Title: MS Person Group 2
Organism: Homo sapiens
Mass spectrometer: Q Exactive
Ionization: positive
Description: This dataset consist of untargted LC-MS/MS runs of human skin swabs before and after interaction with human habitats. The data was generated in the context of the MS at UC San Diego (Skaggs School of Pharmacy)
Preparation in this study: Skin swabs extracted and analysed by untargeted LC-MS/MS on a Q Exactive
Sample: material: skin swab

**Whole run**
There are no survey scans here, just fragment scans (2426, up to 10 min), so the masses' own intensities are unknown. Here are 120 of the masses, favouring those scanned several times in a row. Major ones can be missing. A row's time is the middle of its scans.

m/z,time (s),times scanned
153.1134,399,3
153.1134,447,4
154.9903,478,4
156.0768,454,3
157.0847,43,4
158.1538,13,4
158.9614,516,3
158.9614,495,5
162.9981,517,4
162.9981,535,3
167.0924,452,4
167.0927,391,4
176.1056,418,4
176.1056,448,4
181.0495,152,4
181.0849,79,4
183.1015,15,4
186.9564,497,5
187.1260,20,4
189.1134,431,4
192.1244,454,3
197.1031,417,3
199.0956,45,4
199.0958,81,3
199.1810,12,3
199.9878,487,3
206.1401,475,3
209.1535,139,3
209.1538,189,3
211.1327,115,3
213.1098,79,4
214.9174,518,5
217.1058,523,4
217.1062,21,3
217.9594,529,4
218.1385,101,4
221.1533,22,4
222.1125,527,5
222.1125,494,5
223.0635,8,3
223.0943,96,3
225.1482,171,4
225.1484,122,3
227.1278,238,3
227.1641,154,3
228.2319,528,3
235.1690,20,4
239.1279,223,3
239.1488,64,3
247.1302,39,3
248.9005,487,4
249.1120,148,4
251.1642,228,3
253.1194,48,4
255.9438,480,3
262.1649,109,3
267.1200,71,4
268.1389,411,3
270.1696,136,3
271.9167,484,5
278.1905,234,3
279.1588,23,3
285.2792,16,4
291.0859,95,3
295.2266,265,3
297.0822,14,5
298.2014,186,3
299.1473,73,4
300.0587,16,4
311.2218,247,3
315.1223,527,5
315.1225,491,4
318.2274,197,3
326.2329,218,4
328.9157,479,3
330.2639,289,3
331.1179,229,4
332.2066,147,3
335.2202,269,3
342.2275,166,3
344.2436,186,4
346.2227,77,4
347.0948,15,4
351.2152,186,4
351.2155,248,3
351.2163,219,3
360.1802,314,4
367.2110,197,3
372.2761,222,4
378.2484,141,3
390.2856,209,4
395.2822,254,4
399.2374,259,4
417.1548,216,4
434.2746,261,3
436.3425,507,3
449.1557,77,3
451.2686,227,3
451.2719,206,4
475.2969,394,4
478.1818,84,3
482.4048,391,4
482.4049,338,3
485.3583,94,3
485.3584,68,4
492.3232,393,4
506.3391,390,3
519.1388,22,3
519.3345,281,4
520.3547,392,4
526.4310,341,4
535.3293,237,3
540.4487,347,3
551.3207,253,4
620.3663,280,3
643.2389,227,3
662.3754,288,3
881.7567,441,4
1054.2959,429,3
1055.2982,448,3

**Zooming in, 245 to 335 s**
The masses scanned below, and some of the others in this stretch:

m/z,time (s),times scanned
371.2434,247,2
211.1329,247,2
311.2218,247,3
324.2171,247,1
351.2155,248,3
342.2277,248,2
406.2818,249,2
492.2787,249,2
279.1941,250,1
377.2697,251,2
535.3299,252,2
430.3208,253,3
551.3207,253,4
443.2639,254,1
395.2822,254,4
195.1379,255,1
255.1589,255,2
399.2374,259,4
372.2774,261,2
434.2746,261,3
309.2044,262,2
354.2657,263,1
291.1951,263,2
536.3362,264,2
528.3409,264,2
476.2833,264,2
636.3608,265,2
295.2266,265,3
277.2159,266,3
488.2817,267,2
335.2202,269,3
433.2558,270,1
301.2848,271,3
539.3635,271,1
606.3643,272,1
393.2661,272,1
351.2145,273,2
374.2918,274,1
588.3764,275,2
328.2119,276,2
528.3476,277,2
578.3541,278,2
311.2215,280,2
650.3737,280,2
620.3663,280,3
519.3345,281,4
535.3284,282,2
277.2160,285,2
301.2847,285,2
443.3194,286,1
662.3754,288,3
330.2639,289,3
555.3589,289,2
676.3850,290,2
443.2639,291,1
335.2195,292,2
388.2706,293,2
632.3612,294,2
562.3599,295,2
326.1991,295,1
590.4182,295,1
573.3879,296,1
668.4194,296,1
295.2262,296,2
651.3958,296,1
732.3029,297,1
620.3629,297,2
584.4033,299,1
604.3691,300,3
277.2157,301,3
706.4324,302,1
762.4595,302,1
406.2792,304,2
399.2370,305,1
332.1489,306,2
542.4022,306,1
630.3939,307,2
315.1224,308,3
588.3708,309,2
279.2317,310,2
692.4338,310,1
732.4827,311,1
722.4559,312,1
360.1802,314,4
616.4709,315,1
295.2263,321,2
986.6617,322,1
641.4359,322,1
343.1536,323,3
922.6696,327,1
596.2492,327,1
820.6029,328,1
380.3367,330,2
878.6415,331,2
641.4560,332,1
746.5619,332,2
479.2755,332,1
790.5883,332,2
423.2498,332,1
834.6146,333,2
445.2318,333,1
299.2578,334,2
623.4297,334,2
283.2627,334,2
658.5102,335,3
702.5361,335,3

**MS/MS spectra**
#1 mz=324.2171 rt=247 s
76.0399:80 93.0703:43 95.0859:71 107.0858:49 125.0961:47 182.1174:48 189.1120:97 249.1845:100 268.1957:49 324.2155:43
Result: A weak lead: FA 16:3;O amide of glycine, C18H29NO4, [M+H]+.
Annotated peaks:
76.0399 C2H6NO2+
93.0703 C7H9+
95.0859 C7H11+
107.0858 C8H11+
182.1174 C10H16NO2+
189.1120 C9H17O4+
249.1845 C16H25O2+
324.2155 precursor

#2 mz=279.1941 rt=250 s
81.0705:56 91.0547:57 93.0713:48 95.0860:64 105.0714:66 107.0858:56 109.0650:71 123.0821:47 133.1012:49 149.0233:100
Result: Low-mass fragments fit 133.1012 C10H13+, 109.0650 C7H9O+, 107.0858 C8H11+, 95.0860 C7H11+, 91.0547 C7H7+, 81.0705 C6H9+.

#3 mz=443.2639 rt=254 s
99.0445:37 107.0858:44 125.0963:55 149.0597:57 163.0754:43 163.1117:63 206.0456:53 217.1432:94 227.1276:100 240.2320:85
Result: Likely formula C23H38O8 ([M+H]+, ion C23H39O8+).
Annotated peaks:
99.0445 C5H7O2+
107.0858 C8H11+
149.0597 C9H9O2+
163.0754 C10H11O2+
163.1117 C11H15O+
217.1432 C11H21O4+
227.1276 C12H19O4+

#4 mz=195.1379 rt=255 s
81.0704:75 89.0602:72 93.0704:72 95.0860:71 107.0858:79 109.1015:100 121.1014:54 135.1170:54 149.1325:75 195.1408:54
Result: Losses from the precursor: CH2O2 to 149.1325, C2H4O2 to 135.1170. Low-mass fragments fit 149.1325 C11H17+, 135.1170 C10H15+, 109.1015 C8H13+, 107.0858 C8H11+, 95.0860 C7H11+, 93.0704 C7H9+, 89.0602 C4H9O2+, 81.0704 C6H9+.

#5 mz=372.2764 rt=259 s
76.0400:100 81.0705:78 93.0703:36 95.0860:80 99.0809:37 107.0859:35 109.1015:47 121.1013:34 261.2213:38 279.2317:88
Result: Best ion formula, uncertain: C20H38NO5+.
Annotated peaks:
76.0400 C2H6NO2+
81.0705 C6H9+
93.0703 C7H9+
95.0860 C7H11+
99.0809 C6H11O+
107.0859 C8H11+
109.1015 C8H13+
261.2213 C18H29O+
279.2317 C18H31O2+

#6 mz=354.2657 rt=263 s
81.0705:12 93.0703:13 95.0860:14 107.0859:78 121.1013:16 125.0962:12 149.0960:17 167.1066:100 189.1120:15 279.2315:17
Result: Low-mass fragments fit 149.0960 C10H13O+, 107.0859 C8H11+, 95.0860 C7H11+, 93.0703 C7H9+, 81.0705 C6H9+.

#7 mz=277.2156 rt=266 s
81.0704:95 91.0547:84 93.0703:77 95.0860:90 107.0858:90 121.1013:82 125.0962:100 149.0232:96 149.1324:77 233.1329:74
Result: Low-mass fragments fit 149.1324 C11H17+, 107.0858 C8H11+, 95.0860 C7H11+, 93.0703 C7H9+, 91.0547 C7H7+, 81.0704 C6H9+.

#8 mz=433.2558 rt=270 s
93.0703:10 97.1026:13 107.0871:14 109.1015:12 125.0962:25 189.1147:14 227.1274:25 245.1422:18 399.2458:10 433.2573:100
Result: Low-mass fragments fit 109.1015 C8H13+, 93.0703 C7H9+.

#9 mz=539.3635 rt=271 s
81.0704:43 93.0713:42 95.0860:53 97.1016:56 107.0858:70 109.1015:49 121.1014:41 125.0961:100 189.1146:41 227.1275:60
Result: Low-mass fragments fit 109.1015 C8H13+, 107.0858 C8H11+, 97.1016 C7H13+, 95.0860 C7H11+, 81.0704 C6H9+.

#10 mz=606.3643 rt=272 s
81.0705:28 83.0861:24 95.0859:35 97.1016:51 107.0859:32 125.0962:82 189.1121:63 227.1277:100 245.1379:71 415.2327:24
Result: Tentative formulas, best first: C33H52NO9+ 0.42. Low-mass fragments fit 107.0859 C8H11+, 97.1016 C7H13+, 95.0859 C7H11+, 83.0861 C6H11+, 81.0705 C6H9+.

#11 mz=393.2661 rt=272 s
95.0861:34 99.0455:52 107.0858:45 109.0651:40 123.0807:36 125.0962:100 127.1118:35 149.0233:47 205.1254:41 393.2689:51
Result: Low-mass fragments fit 127.1118 C8H15O+, 109.0651 C7H9O+, 107.0858 C8H11+, 95.0861 C7H11+.

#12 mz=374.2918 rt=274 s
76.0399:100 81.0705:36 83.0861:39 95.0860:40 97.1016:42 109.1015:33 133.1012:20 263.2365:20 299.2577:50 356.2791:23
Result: Likely formula C20H39NO5 ([M+H]+, ion C20H40NO5+).
Annotated peaks:
76.0399 C2H6NO2+
81.0705 C6H9+
83.0861 C6H11+
95.0860 C7H11+
97.1016 C7H13+
109.1015 C8H13+
133.1012 C10H13+
263.2365 C18H31O+
299.2577 C18H35O3+
356.2791 C20H38NO4+

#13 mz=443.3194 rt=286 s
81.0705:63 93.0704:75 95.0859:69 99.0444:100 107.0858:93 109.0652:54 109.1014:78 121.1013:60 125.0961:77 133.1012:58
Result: Tentative formulas, best first: C25H47O4S+ 0.24. Low-mass fragments fit 133.1012 C10H13+, 109.1014 C8H13+, 109.0652 C7H9O+, 107.0858 C8H11+, 99.0444 C5H7O2+, 95.0859 C7H11+, 93.0704 C7H9+, 81.0705 C6H9+.

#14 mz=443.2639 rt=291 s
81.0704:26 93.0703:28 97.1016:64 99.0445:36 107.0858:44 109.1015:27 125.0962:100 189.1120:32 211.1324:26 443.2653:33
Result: Composition C23H39O8+; not identified further. A better scan would help confirm this.
Annotated peaks:
81.0704 C6H9+
93.0703 C7H9+
97.1016 C7H13+
99.0445 C5H7O2+
107.0858 C8H11+
109.1015 C8H13+
189.1120 C9H17O4+
211.1324 C12H19O3+
443.2653 precursor

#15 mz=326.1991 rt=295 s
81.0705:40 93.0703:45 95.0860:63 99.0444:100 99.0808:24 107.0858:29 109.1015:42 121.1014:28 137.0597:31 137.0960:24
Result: Tentative formulas, best first: C14H32NO5S+ 0.26. Low-mass fragments fit 137.0960 C9H13O+, 109.1015 C8H13+, 107.0858 C8H11+, 99.0808 C6H11O+, 99.0444 C5H7O2+, 95.0860 C7H11+, 93.0703 C7H9+, 81.0705 C6H9+.

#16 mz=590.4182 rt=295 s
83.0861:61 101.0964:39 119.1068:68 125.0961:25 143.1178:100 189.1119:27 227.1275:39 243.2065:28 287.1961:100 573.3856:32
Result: Low-mass fragments fit 143.1178 C7H15N2O+, 119.1068 C6H15O2+, 101.0964 C6H13O+, 83.0861 C6H11+.

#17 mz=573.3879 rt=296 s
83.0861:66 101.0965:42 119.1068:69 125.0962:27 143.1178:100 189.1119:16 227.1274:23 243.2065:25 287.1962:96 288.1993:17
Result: The ion at 287.1962 would be the monomer if this is a proton-bound dimer. Tentative formulas, best first: C33H53N2O6+ 0.11. Low-mass fragments fit 143.1178 C7H15N2O+, 119.1068 C6H15O2+, 101.0965 C6H13O+, 83.0861 C6H11+.

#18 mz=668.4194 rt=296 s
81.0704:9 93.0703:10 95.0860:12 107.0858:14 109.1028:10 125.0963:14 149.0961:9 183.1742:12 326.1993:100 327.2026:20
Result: Tentative formulas, best first: C36H62NO8S+ 0.17. Low-mass fragments fit 149.0961 C10H13O+, 107.0858 C8H11+, 95.0860 C7H11+, 93.0703 C7H9+, 81.0704 C6H9+.

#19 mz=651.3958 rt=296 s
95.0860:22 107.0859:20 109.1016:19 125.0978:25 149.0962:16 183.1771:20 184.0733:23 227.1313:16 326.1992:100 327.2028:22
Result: The ion at 326.1992 would be the monomer if this is a proton-bound dimer. Low-mass fragments fit 149.0962 C10H13O+, 109.1016 C8H13+, 107.0859 C8H11+, 95.0860 C7H11+.

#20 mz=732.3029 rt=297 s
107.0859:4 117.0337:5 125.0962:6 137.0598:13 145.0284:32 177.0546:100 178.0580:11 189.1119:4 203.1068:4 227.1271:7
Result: [M+NH4]+ of C40H42O12; best candidate, uncertain: COc1cc(C=CC(=O)OCC(Cc2ccc(O)c(OC)c2)C(COC(=O)C=Cc2ccc(O)c(OC)c2)Cc2ccc(O)c(OC)c2)ccc1O. Class: Dibenzylbutane lignans.
Chance of each structure for C40H42O12 [M+NH4]+:
0.61 COc1cc(C=CC(=O)OCC(Cc2ccc(O)c(OC)c2)C(COC(=O)C=Cc2ccc(O)c(OC)c2)Cc2ccc(O)c(OC)c2)ccc1O
0.07 COc1ccc(C=CC(=O)OCC(Cc2ccc(O)c(OC)c2)C(COC(=O)C=Cc2ccc(O)c(OC)c2)Cc2ccc(O)c(OC)c2)cc1O
0.32 none of these
Annotated peaks:
117.0337 C8H5O+
137.0598 C8H9O2+
145.0284 C9H5O2+
177.0546 C10H9O3+
189.1119 C9H17O4+
227.1271 C12H19O4+

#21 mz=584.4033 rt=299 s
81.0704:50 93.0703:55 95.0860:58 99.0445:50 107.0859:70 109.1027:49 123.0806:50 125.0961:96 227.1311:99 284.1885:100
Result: Low-mass fragments fit 107.0859 C8H11+, 99.0445 C5H7O2+, 95.0860 C7H11+, 93.0703 C7H9+, 81.0704 C6H9+.

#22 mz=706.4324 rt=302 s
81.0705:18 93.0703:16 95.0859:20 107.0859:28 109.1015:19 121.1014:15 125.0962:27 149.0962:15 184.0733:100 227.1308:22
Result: Tentative formulas, best first: C42H60NO8+ 0.15. Low-mass fragments fit 149.0962 C10H13O+, 109.1015 C8H13+, 107.0859 C8H11+, 95.0859 C7H11+, 93.0703 C7H9+, 81.0705 C6H9+.

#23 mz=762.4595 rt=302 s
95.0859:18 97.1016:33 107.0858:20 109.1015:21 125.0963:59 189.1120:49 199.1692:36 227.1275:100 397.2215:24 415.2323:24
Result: Low-mass fragments fit 109.1015 C8H13+, 107.0858 C8H11+, 97.1016 C7H13+, 95.0859 C7H11+.

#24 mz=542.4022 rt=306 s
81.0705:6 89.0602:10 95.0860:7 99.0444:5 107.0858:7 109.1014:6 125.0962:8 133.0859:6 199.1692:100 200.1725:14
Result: Low-mass fragments fit 133.0859 C6H13O3+, 109.1014 C8H13+, 107.0858 C8H11+, 99.0444 C5H7O2+, 95.0860 C7H11+, 89.0602 C4H9O2+, 81.0705 C6H9+.

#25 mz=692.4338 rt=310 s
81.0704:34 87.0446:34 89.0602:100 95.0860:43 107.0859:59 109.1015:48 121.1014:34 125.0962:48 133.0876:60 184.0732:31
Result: Low-mass fragments fit 109.1015 C8H13+, 107.0859 C8H11+, 95.0860 C7H11+, 89.0602 C4H9O2+, 87.0446 C4H7O2+, 81.0704 C6H9+.

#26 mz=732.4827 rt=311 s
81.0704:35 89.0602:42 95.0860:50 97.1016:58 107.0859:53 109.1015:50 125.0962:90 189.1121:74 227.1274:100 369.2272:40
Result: Low-mass fragments fit 109.1015 C8H13+, 107.0859 C8H11+, 97.1016 C7H13+, 95.0860 C7H11+, 89.0602 C4H9O2+, 81.0704 C6H9+.

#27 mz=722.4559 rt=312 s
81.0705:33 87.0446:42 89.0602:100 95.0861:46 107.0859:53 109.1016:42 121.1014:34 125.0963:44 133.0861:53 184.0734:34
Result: Low-mass fragments fit 133.0861 C6H13O3+, 109.1016 C8H13+, 107.0859 C8H11+, 95.0861 C7H11+, 89.0602 C4H9O2+, 87.0446 C4H7O2+, 81.0705 C6H9+.

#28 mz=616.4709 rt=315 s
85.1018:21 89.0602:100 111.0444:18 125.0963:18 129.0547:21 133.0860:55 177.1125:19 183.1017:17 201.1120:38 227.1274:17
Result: Low-mass fragments fit 133.0860 C6H13O3+, 129.0547 C6H9O3+, 111.0444 C6H7O2+, 89.0602 C4H9O2+, 85.1018 C6H13+.

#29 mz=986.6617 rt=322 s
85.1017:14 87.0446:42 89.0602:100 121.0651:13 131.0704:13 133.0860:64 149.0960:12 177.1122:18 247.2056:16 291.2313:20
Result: Tentatively CCCCCCCCCc1ccc(OCCOCCOCCOCCOCCOCCOCCOCCOCCOCCOCCOCCOCCOCCOCCOCCOCCO)cc1 or a related isomer (C49H92O18, [M+NH4]+).
Chance of each structure for C49H92O18 [M+NH4]+:
0.37 CCCCCCCCCc1ccc(OCCOCCOCCOCCOCCOCCOCCOCCOCCOCCOCCOCCOCCOCCOCCOCCOCCO)cc1
0.08 CCCCCCC(C)(C)c1ccc(OCCOCCOCCOCCOCCOCCOCCOCCOCCOCCOCCOCCOCCOCCOCCOCCOCCO)cc1
0.07 CCCCCC(C)(CC)c1ccc(OCCOCCOCCOCCOCCOCCOCCOCCOCCOCCOCCOCCOCCOCCOCCOCCOCCO)cc1
0.48 none of these
Annotated peaks:
85.1017 C6H13+
87.0446 C4H7O2+
89.0602 C4H9O2+
121.0651 C8H9O+
131.0704 C6H11O3+
133.0860 C6H13O3+
149.0960 C10H13O+
177.1122 C8H17O4+
247.2056 C17H27O+
291.2313 C19H31O2+

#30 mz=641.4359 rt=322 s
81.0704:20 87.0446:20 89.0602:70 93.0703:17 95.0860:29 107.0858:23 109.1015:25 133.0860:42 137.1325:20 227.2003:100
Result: Tentative formulas, best first: C34H61N2O9+ 0.28. Low-mass fragments fit 137.1325 C10H17+, 133.0860 C6H13O3+, 109.1015 C8H13+, 107.0858 C8H11+, 95.0860 C7H11+, 93.0703 C7H9+, 89.0602 C4H9O2+, 87.0446 C4H7O2+, 81.0704 C6H9+.

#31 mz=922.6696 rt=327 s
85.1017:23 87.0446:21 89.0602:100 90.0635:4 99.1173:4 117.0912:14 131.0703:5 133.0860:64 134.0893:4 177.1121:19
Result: Likely formula C45H92O17 ([M+NH4]+, ion C45H96NO17+).
Chance of each structure for C45H92O17 [M+NH4]+:
0.17 CCCCCCCCCCOCC(C)OCC(C)OCC(C)OCCOCCOCCOCCOCCOCCOCCOCCOCCOCCOCCOCCOCCO (in silico)
0.83 none of these
Annotated peaks:
85.1017 C6H13+
87.0446 C4H7O2+
89.0602 C4H9O2+
117.0912 C6H13O2+
131.0703 C6H11O3+
133.0860 C6H13O3+
177.1121 C8H17O4+

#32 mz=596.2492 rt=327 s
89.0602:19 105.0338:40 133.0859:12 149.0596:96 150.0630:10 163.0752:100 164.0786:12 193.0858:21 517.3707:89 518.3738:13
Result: Best ion formula, uncertain: C32H38NO10+. The call may need more than this one scan.
Annotated peaks:
89.0602 C4H9O2+
105.0338 C7H5O+
133.0859 C6H13O3+
149.0596 C9H9O2+
163.0752 C10H11O2+
193.0858 C11H13O3+

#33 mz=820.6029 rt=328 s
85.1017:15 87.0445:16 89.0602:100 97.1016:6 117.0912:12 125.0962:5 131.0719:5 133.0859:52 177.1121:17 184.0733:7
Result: Tentatively CCCCCCCCCCCCOCCOCCOCCOCCOCCOCCOCCOCCOCCOCCOCCOCCOCCOCCO or a related isomer (C40H82O15, [M+NH4]+). Class: Organooxygen compounds.
Annotated peaks:
85.1017 C6H13+
87.0445 C4H7O2+
89.0602 C4H9O2+
97.1016 C7H13+
117.0912 C6H13O2+
133.0859 C6H13O3+
177.1121 C8H17O4+

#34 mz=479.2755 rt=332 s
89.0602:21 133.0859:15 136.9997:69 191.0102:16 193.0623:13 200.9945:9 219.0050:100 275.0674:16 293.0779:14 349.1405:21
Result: Tentative formulas, best first: C23H44O8P+ 0.35. Low-mass fragments fit 133.0859 C6H13O3+, 89.0602 C4H9O2+.

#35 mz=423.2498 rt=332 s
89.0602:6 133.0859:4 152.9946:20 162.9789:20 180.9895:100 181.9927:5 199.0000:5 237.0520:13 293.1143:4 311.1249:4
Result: [M+H]+ of C20H39O7P, probably dibutyl 2-dibutoxyphosphorylbutanedioate, CCCCOC(=O)CC(C(=O)OCCCC)P(=O)(OCCCC)OCCCC.
Chance of each structure for C20H39O7P [M+H]+:
0.75 dibutyl 2-dibutoxyphosphorylbutanedioate, CCCCOC(=O)CC(C(=O)OCCCC)P(=O)(OCCCC)OCCCC
0.25 none of these
Annotated peaks:
89.0602 C4H9O2+
152.9946 C3H6O5P+
162.9789 C4H4O5P+
180.9895 C4H6O6P+
199.0000 C4H8O7P+
237.0520 C8H14O6P+
311.1249 C12H24O7P+

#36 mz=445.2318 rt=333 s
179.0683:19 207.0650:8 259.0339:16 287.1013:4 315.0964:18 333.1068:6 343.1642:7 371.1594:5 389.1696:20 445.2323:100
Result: Elutes with scan 35, and together they fit one molecule, C20H39O7P, as [M+H]+ there and [M+Na]+ here. [M+Na]+ of C20H39O7P; best candidate, uncertain: dibutyl 2-dibutoxyphosphorylbutanedioate, CCCCOC(=O)CC(C(=O)OCCCC)P(=O)(OCCCC)OCCCC.
Chance of each structure for C20H39O7P [M+Na]+:
0.51 dibutyl 2-dibutoxyphosphorylbutanedioate, CCCCOC(=O)CC(C(=O)OCCCC)P(=O)(OCCCC)OCCCC
0.06 CC(C)COC(=O)CC(C(=O)OCC(C)C)P(=O)(OCC(C)C)OCC(C)C (in silico)
0.43 none of these
Annotated peaks:
179.0683 C8H12NaO3+
207.0650 C11H11O4+
259.0339 C8H13NaO6P+
287.1013 C11H21NaO5P+
315.0964 C12H21NaO6P+
333.1068 C12H23NaO7P+
343.1642 C15H29NaO5P+
371.1594 C16H29NaO6P+
389.1696 C16H31NaO7P+
445.2323 precursor

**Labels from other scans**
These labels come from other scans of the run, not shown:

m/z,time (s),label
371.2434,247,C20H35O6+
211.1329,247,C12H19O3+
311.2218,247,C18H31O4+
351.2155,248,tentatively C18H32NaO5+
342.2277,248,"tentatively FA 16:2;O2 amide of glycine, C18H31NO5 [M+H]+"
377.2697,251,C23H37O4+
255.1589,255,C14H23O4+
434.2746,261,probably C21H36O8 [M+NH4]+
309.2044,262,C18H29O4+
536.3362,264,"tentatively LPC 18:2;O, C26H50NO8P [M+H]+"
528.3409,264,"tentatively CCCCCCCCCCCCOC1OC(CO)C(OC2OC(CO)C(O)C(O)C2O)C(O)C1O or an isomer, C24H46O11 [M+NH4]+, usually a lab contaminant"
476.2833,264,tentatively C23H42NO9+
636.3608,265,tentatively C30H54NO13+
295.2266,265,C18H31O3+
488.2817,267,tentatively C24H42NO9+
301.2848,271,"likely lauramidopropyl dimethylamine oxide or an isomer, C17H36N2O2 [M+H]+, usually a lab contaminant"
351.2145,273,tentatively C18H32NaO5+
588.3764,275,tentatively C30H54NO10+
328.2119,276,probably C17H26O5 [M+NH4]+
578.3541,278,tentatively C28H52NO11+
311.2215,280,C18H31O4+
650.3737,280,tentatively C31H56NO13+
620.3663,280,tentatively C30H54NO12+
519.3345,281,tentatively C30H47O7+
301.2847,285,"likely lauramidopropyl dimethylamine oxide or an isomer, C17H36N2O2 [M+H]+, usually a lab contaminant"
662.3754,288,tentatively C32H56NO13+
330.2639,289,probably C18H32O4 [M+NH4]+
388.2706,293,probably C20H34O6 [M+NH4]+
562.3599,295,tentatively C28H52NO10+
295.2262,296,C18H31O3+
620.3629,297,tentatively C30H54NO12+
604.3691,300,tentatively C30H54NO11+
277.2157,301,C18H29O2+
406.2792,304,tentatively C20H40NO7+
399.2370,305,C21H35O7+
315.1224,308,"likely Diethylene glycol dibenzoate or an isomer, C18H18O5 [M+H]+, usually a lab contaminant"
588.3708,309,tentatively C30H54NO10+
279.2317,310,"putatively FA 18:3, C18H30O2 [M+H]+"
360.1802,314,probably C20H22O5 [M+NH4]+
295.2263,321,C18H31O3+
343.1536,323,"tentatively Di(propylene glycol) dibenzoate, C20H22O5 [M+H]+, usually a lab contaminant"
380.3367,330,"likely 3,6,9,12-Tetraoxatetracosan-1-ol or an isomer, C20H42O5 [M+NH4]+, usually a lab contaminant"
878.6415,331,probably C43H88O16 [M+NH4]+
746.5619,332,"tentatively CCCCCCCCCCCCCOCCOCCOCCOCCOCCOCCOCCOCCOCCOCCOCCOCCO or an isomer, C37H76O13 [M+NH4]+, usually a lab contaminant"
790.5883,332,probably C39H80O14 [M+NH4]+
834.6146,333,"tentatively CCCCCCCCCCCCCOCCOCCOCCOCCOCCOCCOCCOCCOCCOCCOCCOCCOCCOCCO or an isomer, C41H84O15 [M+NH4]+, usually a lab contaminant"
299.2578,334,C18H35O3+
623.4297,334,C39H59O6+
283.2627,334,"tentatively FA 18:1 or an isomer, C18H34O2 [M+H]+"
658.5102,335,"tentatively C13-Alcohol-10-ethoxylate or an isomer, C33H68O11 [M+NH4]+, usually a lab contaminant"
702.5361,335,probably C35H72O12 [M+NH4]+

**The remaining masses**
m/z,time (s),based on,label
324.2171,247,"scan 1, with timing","tentatively FA 16:3;O amide of glycine, C18H29NO4 [M+H]+, though it may just be [M+H-H2O]+ of the molecule that gives 342.2277 (tentatively FA 16:2;O2 amide of glycine)"
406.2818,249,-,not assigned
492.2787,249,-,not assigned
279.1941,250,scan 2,not assigned
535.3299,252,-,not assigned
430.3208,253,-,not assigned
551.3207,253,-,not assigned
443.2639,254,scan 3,probably C23H38O8 [M+H]+
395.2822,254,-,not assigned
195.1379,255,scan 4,not assigned
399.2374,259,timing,probably [M+H-H2O]+ of the molecule that gives 434.2746 (C21H36O8)
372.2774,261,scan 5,tentatively C20H38NO5+
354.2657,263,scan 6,not assigned
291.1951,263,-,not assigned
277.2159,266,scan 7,not assigned
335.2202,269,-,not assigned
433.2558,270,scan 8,not assigned
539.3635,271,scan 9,not assigned
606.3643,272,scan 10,not assigned
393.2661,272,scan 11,not assigned
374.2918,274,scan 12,probably C20H39NO5 [M+H]+
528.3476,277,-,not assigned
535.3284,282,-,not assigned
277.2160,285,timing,probably [M+H-2H2O]+ of the molecule that gives 330.2639 (C18H32O4)
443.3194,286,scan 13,not assigned
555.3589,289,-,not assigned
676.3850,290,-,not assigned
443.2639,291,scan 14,probably C23H39O8+
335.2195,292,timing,probably [M+Na]+ of the molecule that gives 330.2639 (C18H32O4)
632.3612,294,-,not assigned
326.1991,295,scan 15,not assigned
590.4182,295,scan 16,not assigned
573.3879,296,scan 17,not assigned
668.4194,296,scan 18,not assigned
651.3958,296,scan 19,not assigned
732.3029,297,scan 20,"tentatively COc1cc(C=CC(=O)OCC(Cc2ccc(O)c(OC)c2)C(COC(=O)C=Cc2ccc(O)c(OC)c2)Cc2ccc(O)c(OC)c2)ccc1O, C40H42O12 [M+NH4]+"
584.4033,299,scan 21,not assigned
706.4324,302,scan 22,not assigned
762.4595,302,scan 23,not assigned
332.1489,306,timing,"probably [M+NH4]+ of the molecule that gives 315.1224 (likely Diethylene glycol dibenzoate or an isomer), usually a lab contaminant"
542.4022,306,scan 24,not assigned
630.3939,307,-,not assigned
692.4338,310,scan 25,not assigned
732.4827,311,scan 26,not assigned
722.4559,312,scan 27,not assigned
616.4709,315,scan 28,not assigned
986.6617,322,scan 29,"tentatively CCCCCCCCCc1ccc(OCCOCCOCCOCCOCCOCCOCCOCCOCCOCCOCCOCCOCCOCCOCCOCCOCCO)cc1 or an isomer, C49H92O18 [M+NH4]+, usually a lab contaminant"
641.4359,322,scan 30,not assigned
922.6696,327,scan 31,probably C45H92O17 [M+NH4]+
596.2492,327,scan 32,tentatively C32H38NO10+
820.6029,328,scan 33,"tentatively CCCCCCCCCCCCOCCOCCOCCOCCOCCOCCOCCOCCOCCOCCOCCOCCOCCOCCO or an isomer, C40H82O15 [M+NH4]+, usually a lab contaminant"
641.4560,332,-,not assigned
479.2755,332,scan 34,not assigned
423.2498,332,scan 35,"likely dibutyl 2-dibutoxyphosphorylbutanedioate, C20H39O7P [M+H]+, usually a lab contaminant"
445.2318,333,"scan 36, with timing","probably [M+Na]+ of the molecule that gives 423.2498 (likely dibutyl 2-dibutoxyphosphorylbutanedioate), usually a lab contaminant"

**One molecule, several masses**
- At 261 s, 2 masses probably come from one molecule, C21H36O8: 434.2746 [M+NH4]+ and 399.2374 [M+H-H2O]+.
- At 289 s, 3 masses probably come from one molecule, C18H32O4: 330.2639 [M+NH4]+, 335.2195 [M+Na]+ and 277.2160 [M+H-2H2O]+.
- At 308 s, 2 masses probably come from one molecule, likely Diethylene glycol dibenzoate or an isomer (C18H18O5), usually a lab contaminant: 315.1224 [M+H]+ and 332.1489 [M+NH4]+.
- At 332 s, 2 masses probably come from one molecule, likely dibutyl 2-dibutoxyphosphorylbutanedioate (C20H39O7P), usually a lab contaminant: 423.2498 [M+H]+ and 445.2318 [M+Na]+.